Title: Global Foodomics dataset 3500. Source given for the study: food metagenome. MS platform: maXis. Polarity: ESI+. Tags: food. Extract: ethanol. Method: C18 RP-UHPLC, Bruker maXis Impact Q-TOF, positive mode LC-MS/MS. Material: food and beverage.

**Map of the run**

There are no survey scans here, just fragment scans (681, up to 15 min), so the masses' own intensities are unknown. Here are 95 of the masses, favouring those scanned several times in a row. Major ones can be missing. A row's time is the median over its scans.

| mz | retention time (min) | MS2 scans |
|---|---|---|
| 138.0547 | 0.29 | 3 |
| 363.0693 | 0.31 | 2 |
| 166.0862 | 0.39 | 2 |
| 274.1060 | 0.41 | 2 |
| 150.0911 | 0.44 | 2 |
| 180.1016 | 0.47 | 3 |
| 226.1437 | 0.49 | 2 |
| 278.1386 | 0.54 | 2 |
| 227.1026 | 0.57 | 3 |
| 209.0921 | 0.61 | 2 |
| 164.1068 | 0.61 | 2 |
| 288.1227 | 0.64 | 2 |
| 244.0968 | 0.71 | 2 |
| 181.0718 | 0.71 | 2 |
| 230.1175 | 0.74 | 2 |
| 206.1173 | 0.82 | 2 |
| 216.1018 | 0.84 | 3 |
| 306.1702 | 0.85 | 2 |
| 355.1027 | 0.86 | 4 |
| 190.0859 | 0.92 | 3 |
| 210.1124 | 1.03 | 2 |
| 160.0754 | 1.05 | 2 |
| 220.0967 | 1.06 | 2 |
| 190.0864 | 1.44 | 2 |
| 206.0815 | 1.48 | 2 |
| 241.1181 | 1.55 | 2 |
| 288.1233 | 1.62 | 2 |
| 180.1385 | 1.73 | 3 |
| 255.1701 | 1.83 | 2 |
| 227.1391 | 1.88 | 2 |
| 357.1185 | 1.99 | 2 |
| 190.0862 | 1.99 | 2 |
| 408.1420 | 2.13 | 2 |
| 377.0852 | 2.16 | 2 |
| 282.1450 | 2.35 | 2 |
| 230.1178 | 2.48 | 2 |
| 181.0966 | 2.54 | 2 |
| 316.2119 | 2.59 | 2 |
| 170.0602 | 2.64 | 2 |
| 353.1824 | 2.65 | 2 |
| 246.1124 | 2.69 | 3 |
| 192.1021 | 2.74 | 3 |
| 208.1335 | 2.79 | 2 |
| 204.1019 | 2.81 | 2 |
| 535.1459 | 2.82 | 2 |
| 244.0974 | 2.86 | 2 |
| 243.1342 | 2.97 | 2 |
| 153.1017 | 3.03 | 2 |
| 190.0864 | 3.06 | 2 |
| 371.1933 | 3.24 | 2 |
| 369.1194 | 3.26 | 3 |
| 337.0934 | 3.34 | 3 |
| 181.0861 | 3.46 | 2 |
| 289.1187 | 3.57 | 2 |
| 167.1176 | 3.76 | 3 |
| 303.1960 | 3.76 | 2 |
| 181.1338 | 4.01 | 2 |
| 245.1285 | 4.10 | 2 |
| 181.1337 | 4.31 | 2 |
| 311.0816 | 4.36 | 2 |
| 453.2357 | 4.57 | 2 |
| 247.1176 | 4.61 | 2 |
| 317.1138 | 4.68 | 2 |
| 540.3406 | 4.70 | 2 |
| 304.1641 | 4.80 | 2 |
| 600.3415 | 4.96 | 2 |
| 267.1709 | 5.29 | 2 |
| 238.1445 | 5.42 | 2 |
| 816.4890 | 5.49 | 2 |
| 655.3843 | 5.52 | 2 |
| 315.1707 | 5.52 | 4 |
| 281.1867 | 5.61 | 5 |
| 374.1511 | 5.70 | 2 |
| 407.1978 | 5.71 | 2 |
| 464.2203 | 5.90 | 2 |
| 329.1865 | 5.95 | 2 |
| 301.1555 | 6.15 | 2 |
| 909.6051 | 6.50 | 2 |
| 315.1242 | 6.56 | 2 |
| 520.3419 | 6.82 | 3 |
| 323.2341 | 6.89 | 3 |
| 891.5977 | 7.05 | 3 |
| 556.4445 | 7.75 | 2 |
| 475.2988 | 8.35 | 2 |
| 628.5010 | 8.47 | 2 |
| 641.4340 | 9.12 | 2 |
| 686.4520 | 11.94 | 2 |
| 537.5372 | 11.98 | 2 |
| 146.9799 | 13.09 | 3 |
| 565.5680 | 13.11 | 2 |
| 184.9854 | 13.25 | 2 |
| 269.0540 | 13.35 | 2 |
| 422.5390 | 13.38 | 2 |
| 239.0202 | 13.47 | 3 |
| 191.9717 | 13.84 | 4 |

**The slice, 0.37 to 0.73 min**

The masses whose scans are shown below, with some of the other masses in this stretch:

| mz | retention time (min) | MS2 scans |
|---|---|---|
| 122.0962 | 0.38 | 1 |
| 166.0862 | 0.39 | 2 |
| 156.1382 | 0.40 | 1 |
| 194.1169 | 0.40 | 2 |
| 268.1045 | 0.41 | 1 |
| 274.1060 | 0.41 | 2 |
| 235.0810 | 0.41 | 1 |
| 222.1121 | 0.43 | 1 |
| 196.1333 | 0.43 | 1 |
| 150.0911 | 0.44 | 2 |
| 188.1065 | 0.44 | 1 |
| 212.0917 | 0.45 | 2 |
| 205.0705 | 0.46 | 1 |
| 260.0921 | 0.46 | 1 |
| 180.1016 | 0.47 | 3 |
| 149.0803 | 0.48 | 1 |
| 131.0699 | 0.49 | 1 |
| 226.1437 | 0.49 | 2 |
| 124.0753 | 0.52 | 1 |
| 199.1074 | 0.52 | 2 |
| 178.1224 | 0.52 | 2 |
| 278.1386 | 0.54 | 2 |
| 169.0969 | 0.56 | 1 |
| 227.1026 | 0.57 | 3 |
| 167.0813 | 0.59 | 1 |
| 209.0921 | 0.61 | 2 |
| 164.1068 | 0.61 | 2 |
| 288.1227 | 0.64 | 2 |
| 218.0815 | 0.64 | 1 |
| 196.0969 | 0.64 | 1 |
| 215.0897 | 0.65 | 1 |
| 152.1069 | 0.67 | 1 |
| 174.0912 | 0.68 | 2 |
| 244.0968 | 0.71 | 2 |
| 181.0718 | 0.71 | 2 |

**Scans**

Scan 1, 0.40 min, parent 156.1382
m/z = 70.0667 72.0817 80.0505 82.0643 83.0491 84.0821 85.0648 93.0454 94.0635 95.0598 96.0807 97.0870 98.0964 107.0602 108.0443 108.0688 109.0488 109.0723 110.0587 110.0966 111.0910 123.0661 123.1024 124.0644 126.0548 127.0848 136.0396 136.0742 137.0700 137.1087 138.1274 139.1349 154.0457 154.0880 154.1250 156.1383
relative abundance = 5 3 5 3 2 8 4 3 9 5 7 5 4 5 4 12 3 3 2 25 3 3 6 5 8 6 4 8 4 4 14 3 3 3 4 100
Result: The ion is C9H18NO+.

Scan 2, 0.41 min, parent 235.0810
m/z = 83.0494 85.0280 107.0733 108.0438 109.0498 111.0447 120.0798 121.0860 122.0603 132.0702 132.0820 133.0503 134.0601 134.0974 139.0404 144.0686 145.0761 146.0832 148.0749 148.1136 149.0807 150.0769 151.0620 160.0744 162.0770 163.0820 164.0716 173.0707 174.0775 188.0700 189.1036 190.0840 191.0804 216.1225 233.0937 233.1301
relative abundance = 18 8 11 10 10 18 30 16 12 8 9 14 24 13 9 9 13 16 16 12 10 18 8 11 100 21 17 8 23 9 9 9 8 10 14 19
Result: Neutral losses: C3H2O3 to 149.0807. Fragments with one fitting formula: 122.0603 C7H8NO+, 121.0860 C5H13O3+, 111.0447 C6H7O2+, 85.0280 C4H5O2+, 83.0494 C5H7O+.

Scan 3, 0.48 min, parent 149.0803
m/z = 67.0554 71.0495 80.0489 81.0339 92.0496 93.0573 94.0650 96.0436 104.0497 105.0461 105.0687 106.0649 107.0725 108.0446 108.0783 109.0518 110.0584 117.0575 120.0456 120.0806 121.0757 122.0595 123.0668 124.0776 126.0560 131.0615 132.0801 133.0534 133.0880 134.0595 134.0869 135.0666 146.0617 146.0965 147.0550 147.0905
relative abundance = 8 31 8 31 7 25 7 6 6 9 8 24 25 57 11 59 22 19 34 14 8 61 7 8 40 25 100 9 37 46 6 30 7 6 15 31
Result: Fragments with one fitting formula: 121.0757 C7H9N2+, 106.0649 C7H8N+, 94.0650 C6H8N+, 80.0489 C5H6N+, 71.0495 C4H7O+.

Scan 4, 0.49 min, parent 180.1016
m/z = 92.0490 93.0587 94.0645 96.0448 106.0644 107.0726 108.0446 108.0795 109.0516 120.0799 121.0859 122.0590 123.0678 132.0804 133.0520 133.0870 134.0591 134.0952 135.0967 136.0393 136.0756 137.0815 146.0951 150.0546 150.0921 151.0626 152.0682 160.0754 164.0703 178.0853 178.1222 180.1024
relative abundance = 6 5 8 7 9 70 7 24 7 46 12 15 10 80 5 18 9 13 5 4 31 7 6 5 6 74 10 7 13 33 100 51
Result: Ion C10H14NO2+, likely [M+H]+ of C10H13NO2; structure open. Estimated probability 0.95. Class: Pyridines and derivatives.
Assigned peaks:
m/z 180.1024 C10H14NO2+ (precursor)
m/z 164.0703 C9H10NO2+ (loss of CH4)
m/z 151.0626 C8H9NO2+•
m/z 150.0921 C9H12NO+ (loss of CH2O)
m/z 150.0546 C8H8NO2+ (loss of C2H6)
m/z 136.0756 C8H10NO+ (loss of C2H4O)
m/z 136.0393 C7H6NO2+ (loss of C3H8)
m/z 134.0591 C8H8NO+ (loss of C2H6O)
m/z 132.0804 C9H10N+ (loss of CH4O2)
m/z 123.0678 C7H9NO+•
m/z 122.0590 C7H8NO+ (loss of C3H6O)
m/z 120.0799 C8H10N+ (loss of C2H4O2)
m/z 108.0446 C6H6NO+ (loss of C4H8O)
m/z 107.0726 C7H9N+•
m/z 106.0644 C7H8N+ (loss of C3H6O2)
m/z 96.0448 C5H6NO+ (loss of C5H8O)
m/z 94.0645 C6H8N+ (loss of C4H6O2)
m/z 92.0490 C6H6N+ (loss of C4H8O2)
Candidates for C10H13NO2 [M+H]+, with the chance of each:
39% 6-methyl-2-propylpyridine-3-carboxylic acid, CCCc1nc(C)ccc1C(=O)O
61% something else

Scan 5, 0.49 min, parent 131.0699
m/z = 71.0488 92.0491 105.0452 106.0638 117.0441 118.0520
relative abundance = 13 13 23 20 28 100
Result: Neutral losses: C2H4O2 to 71.0488.

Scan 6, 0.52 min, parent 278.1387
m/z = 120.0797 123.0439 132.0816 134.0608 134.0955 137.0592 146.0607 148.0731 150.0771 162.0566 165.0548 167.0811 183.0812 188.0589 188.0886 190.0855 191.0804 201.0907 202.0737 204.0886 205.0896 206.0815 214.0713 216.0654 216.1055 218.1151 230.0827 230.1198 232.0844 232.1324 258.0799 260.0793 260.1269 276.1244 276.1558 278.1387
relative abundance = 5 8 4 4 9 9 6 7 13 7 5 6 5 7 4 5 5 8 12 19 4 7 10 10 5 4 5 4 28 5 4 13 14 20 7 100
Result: Ion C15H20NO4+, likely [M+H]+ of C15H19NO4; structure open.

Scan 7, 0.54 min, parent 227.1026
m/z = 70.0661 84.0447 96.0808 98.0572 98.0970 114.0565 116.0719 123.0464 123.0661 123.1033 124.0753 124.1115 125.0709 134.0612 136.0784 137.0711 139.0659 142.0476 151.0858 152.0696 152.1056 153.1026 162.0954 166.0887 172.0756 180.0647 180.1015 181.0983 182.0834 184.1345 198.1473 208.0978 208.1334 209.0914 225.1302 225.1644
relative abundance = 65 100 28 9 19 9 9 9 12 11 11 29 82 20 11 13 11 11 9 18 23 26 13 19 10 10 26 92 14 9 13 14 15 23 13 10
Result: Ion C10H15N2O4+, likely [M+H]+ of C10H14N2O4; structure open.

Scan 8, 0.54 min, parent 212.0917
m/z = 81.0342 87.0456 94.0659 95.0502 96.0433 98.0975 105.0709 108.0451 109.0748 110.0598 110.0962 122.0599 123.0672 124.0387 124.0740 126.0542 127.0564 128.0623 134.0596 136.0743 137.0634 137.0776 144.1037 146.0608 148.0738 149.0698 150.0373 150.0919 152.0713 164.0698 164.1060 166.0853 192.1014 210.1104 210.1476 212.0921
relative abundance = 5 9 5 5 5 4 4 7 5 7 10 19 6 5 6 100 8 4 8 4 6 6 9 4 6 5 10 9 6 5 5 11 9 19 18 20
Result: Ion C10H14NO4+, likely [M+H]+ of C10H13NO4; structure open. Estimated probability 0.71.
Assigned peaks:
m/z 212.0921 C10H14NO4+ (precursor)
m/z 166.0853 C9H12NO2+ (loss of CH2O2)
m/z 164.0698 C9H10NO2+ (loss of CH4O2)
m/z 152.0713 C8H10NO2+ (loss of C2H4O2)
m/z 150.0919 C9H12NO+ (loss of CH2O3)
m/z 146.0608 C9H8NO+
m/z 134.0596 C8H8NO+ (loss of C2H6O3)
m/z 126.0542 C6H8NO2+ (loss of C4H6O2)
m/z 124.0387 C6H6NO2+ (loss of C4H8O2)
m/z 122.0599 C7H8NO+ (loss of C3H6O3)
m/z 110.0962 C7H12N+
m/z 110.0598 C6H8NO+
m/z 108.0451 C6H6NO+
m/z 96.0433 C5H6NO+
m/z 94.0659 C6H8N+
m/z 81.0342 C5H5O+

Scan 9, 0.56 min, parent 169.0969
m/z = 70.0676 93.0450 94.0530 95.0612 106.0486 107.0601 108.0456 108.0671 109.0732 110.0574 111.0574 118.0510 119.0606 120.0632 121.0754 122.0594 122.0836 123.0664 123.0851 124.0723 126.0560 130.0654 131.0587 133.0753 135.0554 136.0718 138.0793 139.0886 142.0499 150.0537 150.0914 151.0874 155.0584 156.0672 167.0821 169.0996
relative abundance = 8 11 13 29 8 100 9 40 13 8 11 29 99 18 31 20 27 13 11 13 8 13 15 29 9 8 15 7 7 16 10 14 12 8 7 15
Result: Ion C8H13N2O2+, likely [M+H]+ of C8H12N2O2; structure open. Estimated probability 0.96.
Assigned peaks:
m/z 151.0874 C8H11N2O+ (loss of H2O)
m/z 138.0793 C7H10N2O+•
m/z 135.0554 C7H7N2O+
m/z 133.0753 C8H9N2+ (loss of 2 H2O)
m/z 122.0836 C7H10N2+•
m/z 122.0594 C7H8NO+ (loss of CH5NO)
m/z 121.0754 C7H9N2+ (loss of CH4O2)
m/z 119.0606 C7H7N2+
m/z 108.0671 C6H8N2+•
m/z 107.0601 C6H7N2+ (loss of C2H6O2)
m/z 95.0612 C5H7N2+ (loss of C3H6O2)
m/z 94.0530 C5H6N2+•
m/z 93.0450 C5H5N2+ (loss of C3H8O2)
Candidates for C8H12N2O2 [M+H]+, with the chance of each:
32% 2-[3-(2-hydroxyethyl)pyrazin-2-yl]ethanol, OCCc1nccnc1CCO
68% something else

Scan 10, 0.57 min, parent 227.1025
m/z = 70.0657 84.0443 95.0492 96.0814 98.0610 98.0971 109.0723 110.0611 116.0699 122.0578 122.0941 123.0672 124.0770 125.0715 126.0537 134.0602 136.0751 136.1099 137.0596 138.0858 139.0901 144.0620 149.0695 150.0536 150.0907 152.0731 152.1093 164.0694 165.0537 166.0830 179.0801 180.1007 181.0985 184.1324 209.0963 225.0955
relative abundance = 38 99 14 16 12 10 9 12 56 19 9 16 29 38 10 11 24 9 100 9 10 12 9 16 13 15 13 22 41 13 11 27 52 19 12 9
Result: Ion C10H15N2O4+, likely [M+H]+ of C10H14N2O4; structure open. Estimated probability 0.93.
Assigned peaks:
m/z 165.0537 C9H9O3+ (loss of CH6N2O)
m/z 150.0907 C9H12NO+ (loss of CH3NO3)
m/z 137.0596 C8H9O2+ (loss of C2H6N2O2)
m/z 136.0751 C8H10NO+ (loss of C2H5NO3)
m/z 134.0602 C8H8NO+ (loss of C2H7NO3)
m/z 125.0715 C6H9N2O+
m/z 123.0672 C7H9NO+•
m/z 116.0699 C5H10NO2+
m/z 98.0971 C6H12N+
m/z 96.0814 C6H10N+
m/z 95.0492 C6H7O+
m/z 84.0443 C4H6NO+
m/z 70.0657 C4H8N+

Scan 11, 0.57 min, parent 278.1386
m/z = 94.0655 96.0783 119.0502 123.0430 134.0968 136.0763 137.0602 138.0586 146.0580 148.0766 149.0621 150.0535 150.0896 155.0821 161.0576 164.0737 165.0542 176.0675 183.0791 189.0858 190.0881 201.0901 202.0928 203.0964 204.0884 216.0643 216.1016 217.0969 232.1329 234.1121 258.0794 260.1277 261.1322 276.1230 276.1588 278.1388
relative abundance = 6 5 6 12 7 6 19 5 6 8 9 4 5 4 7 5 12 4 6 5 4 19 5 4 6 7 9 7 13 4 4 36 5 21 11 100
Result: Ion C15H20NO4+, likely [M+H]+ of C15H19NO4; structure open. Estimated probability 0.75.
Assigned peaks:
m/z 278.1388 C15H20NO4+ (precursor)
m/z 260.1277 C15H18NO3+ (loss of H2O)
m/z 234.1121 C13H16NO3+ (loss of C2H4O)
m/z 232.1329 C14H18NO2+ (loss of CH2O2)
m/z 216.1016 C13H14NO2+ (loss of C2H6O2)
m/z 216.0643 C12H10NO3+
m/z 201.0901 C13H13O2+ (loss of C2H7NO2)
m/z 183.0791 C13H11O+
m/z 165.0542 C9H9O3+
m/z 137.0602 C8H9O2+
m/z 136.0763 C8H10NO+
m/z 134.0968 C9H12N+
m/z 123.0430 C7H7O2+
m/z 94.0655 C6H8N+

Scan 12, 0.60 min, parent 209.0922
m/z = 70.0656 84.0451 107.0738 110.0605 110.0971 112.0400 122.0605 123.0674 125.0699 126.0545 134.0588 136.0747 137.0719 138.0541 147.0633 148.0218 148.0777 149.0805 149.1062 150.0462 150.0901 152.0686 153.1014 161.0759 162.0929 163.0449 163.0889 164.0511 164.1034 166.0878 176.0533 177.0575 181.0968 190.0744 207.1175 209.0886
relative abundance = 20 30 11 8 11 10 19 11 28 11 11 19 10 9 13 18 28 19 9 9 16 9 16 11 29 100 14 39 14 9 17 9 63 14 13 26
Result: Best ion formula, uncertain: C10H13N2O3+.

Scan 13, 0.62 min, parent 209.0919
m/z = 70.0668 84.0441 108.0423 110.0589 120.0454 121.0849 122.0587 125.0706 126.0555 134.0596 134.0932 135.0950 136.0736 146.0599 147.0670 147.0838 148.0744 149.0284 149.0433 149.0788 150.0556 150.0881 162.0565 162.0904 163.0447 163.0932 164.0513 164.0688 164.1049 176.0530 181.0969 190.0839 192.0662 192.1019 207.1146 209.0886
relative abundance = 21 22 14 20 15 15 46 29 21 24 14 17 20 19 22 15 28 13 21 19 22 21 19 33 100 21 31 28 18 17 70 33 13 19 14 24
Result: The ion is C10H13N2O3+. This ion alone may not settle the call.

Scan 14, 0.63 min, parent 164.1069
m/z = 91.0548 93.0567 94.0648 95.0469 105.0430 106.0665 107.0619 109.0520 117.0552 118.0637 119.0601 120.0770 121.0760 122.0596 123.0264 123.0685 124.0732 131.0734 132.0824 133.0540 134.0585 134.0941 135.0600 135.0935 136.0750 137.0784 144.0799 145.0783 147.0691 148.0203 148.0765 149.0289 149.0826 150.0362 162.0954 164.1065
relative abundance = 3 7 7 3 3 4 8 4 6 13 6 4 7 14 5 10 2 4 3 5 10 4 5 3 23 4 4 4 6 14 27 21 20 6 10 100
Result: Ion C10H14NO+, likely [M+H]+ of C10H13NO; structure open.

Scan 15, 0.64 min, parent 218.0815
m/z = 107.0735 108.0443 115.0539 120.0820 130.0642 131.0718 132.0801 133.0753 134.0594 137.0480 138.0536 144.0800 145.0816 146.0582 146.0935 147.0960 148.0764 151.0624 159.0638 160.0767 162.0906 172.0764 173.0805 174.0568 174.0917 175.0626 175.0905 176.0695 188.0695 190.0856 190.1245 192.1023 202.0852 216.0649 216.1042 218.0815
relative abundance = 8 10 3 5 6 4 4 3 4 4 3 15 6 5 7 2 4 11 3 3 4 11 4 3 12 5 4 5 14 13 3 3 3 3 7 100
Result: Ion C12H12NO3+, likely [M+H]+ of C12H11NO3; structure open. Estimated probability 0.80.
Assigned peaks:
m/z 218.0815 C12H12NO3+ (precursor)
m/z 190.0856 C11H12NO2+ (loss of CO)
m/z 188.0695 C11H10NO2+ (loss of CH2O)
m/z 176.0695 C10H10NO2+ (loss of C2H2O)
m/z 175.0626 C10H9NO2+•
m/z 174.0917 C11H12NO+ (loss of CO2)
m/z 172.0764 C11H10NO+ (loss of CH2O2)
m/z 162.0906 C10H12NO+ (loss of C2O2)
m/z 151.0624 C8H9NO2+•
m/z 148.0764 C9H10NO+ (loss of C3H2O2)
m/z 144.0800 C10H10N+ (loss of C2H2O3)
m/z 134.0594 C8H8NO+ (loss of C4H4O2)
m/z 132.0801 C9H10N+ (loss of C3H2O3)
m/z 131.0718 C9H9N+•
m/z 130.0642 C9H8N+ (loss of C3H4O3)
m/z 115.0539 C9H7+
m/z 108.0443 C6H6NO+
m/z 107.0735 C7H9N+•

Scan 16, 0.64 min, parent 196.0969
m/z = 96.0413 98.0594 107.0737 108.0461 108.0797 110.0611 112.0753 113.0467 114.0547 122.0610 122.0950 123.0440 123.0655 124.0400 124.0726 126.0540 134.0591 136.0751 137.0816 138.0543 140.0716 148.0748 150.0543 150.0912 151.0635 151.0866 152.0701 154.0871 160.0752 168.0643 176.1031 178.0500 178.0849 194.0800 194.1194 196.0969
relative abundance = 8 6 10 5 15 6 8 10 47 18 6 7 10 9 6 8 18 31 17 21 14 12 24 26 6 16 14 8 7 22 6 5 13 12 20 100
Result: Ion C10H14NO3+, likely [M+H]+ of C10H13NO3; structure open. Estimated probability 0.81.
Assigned peaks:
m/z 196.0969 C10H14NO3+ (precursor)
m/z 160.0752 C10H10NO+ (loss of 2 H2O)
m/z 154.0871 C8H12NO2+ (loss of C2H2O)
m/z 152.0701 C8H10NO2+ (loss of C2H4O)
m/z 151.0635 C8H9NO2+•
m/z 150.0912 C9H12NO+ (loss of CH2O2)
m/z 150.0543 C8H8NO2+ (loss of C2H6O)
m/z 148.0748 C9H10NO+ (loss of CH4O2)
m/z 138.0543 C7H8NO2+ (loss of C3H6O)
m/z 136.0751 C8H10NO+ (loss of C2H4O2)
m/z 134.0591 C8H8NO+ (loss of C2H6O2)
m/z 126.0540 C6H8NO2+ (loss of C4H6O)
m/z 124.0400 C6H6NO2+ (loss of C4H8O)
m/z 123.0440 C7H7O2+ (loss of C3H7NO)
m/z 114.0547 C5H8NO2+ (loss of C5H6O)
m/z 112.0753 C6H10NO+ (loss of C4H4O2)
m/z 108.0797 C7H10N+ (loss of C3H4O3)
m/z 107.0737 C7H9N+•
m/z 98.0594 C5H8NO+ (loss of C5H6O2)

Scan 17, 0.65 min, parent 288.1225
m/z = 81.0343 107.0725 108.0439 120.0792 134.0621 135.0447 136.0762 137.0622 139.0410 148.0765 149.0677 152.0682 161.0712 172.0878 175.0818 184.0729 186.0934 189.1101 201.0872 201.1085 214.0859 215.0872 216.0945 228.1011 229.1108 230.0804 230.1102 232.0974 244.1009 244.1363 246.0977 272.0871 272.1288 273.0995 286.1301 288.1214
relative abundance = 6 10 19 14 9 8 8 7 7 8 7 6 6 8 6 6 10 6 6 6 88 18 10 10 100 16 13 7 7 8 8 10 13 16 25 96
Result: The ion is C16H18NO4+. This scan alone may not settle the call. Estimated probability 0.96.
Assigned peaks:
m/z 288.1214 C16H18NO4+ (precursor)
m/z 273.0995 C15H15NO4+•
m/z 232.0974 C13H14NO3+ (loss of C3H4O)
m/z 230.0804 C13H12NO3+ (loss of C3H6O)
m/z 229.1108 C14H15NO2+•
m/z 228.1011 C14H14NO2+ (loss of C2H4O2)
m/z 214.0859 C13H12NO2+ (loss of C3H6O2)
m/z 148.0765 C9H10NO+
m/z 136.0762 C8H10NO+
m/z 135.0447 C8H7O2+
m/z 108.0439 C6H6NO+
m/z 81.0343 C5H5O+

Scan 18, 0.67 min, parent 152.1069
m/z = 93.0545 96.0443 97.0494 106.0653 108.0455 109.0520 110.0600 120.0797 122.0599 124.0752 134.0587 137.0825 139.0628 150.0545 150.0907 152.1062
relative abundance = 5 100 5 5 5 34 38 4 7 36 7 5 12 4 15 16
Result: The ion is C9H14NO+. Estimated probability 1.00.
Assigned peaks:
m/z 152.1062 C9H14NO+ (precursor)
m/z 124.0752 C7H10NO+ (loss of C2H4)
m/z 122.0599 C7H8NO+ (loss of C2H6)
m/z 120.0797 C8H10N+ (loss of CH4O)
m/z 110.0600 C6H8NO+ (loss of C3H6)
m/z 109.0520 C6H7NO+•
m/z 106.0653 C7H8N+ (loss of C2H6O)
m/z 96.0443 C5H6NO+ (loss of C4H8)
Candidates for C9H13NO [M+H]+, with the chance of each:
9% N-butyl-1-(furan-2-yl)methanimine, CCCCN=Cc1ccco1
3% 1-(furan-2-yl)-N-isobutylmethanimine, CC(C)CN=Cc1ccco1
88% something else

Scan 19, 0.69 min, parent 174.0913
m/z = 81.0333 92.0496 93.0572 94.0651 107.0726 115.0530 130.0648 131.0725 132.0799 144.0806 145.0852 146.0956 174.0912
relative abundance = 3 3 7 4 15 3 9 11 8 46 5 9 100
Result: The ion is C11H12NO+. Estimated probability 0.99.
Assigned peaks:
m/z 174.0912 C11H12NO+ (precursor)
m/z 146.0956 C10H12N+ (loss of CO)
m/z 144.0806 C10H10N+ (loss of CH2O)
m/z 132.0799 C9H10N+ (loss of C2H2O)
m/z 131.0725 C9H9N+•
m/z 130.0648 C9H8N+ (loss of C2H4O)
m/z 107.0726 C7H9N+•
m/z 94.0651 C6H8N+ (loss of C5H4O)
m/z 93.0572 C6H7N+•
m/z 92.0496 C6H6N+ (loss of C5H6O)
m/z 81.0333 C5H5O+ (loss of C6H7N)

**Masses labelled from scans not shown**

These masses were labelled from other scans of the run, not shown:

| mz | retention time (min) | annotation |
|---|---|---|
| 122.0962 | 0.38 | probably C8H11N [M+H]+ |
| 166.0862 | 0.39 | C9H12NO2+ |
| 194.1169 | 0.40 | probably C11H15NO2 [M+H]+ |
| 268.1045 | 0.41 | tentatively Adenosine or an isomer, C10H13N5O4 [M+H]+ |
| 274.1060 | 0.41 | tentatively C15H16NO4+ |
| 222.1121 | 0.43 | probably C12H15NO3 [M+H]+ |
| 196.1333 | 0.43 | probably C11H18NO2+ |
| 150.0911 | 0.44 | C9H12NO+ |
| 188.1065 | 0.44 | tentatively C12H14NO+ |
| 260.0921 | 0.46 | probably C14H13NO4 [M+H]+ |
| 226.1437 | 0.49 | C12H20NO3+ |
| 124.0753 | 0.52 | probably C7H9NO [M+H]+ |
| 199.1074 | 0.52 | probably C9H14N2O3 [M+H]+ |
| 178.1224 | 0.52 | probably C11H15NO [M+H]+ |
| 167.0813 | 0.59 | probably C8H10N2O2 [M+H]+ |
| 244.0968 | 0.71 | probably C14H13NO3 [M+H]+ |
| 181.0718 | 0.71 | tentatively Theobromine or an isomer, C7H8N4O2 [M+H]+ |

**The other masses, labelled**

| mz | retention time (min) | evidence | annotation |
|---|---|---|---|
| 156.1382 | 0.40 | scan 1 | probably C9H18NO+ |
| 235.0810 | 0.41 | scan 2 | unknown |
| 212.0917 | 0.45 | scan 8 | probably C10H13NO4 [M+H]+ |
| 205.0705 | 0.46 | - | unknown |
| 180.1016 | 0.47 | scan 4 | probably C10H13NO2 [M+H]+ |
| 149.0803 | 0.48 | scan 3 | unknown |
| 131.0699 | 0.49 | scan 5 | unknown |
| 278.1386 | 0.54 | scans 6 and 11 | probably C15H19NO4 [M+H]+ |
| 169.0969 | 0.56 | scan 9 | probably C8H12N2O2 [M+H]+ |
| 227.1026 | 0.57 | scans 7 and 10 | probably C10H14N2O4 [M+H]+ |
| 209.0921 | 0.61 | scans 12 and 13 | tentatively C10H13N2O3+ |
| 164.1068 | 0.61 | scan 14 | probably C10H13NO [M+H]+ |
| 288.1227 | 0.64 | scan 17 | probably C16H18NO4+ |
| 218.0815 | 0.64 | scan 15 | probably C12H11NO3 [M+H]+ |
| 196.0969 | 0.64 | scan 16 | probably C10H13NO3 [M+H]+ |
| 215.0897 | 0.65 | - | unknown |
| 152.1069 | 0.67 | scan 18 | C9H14NO+ |
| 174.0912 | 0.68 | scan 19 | C11H12NO+ |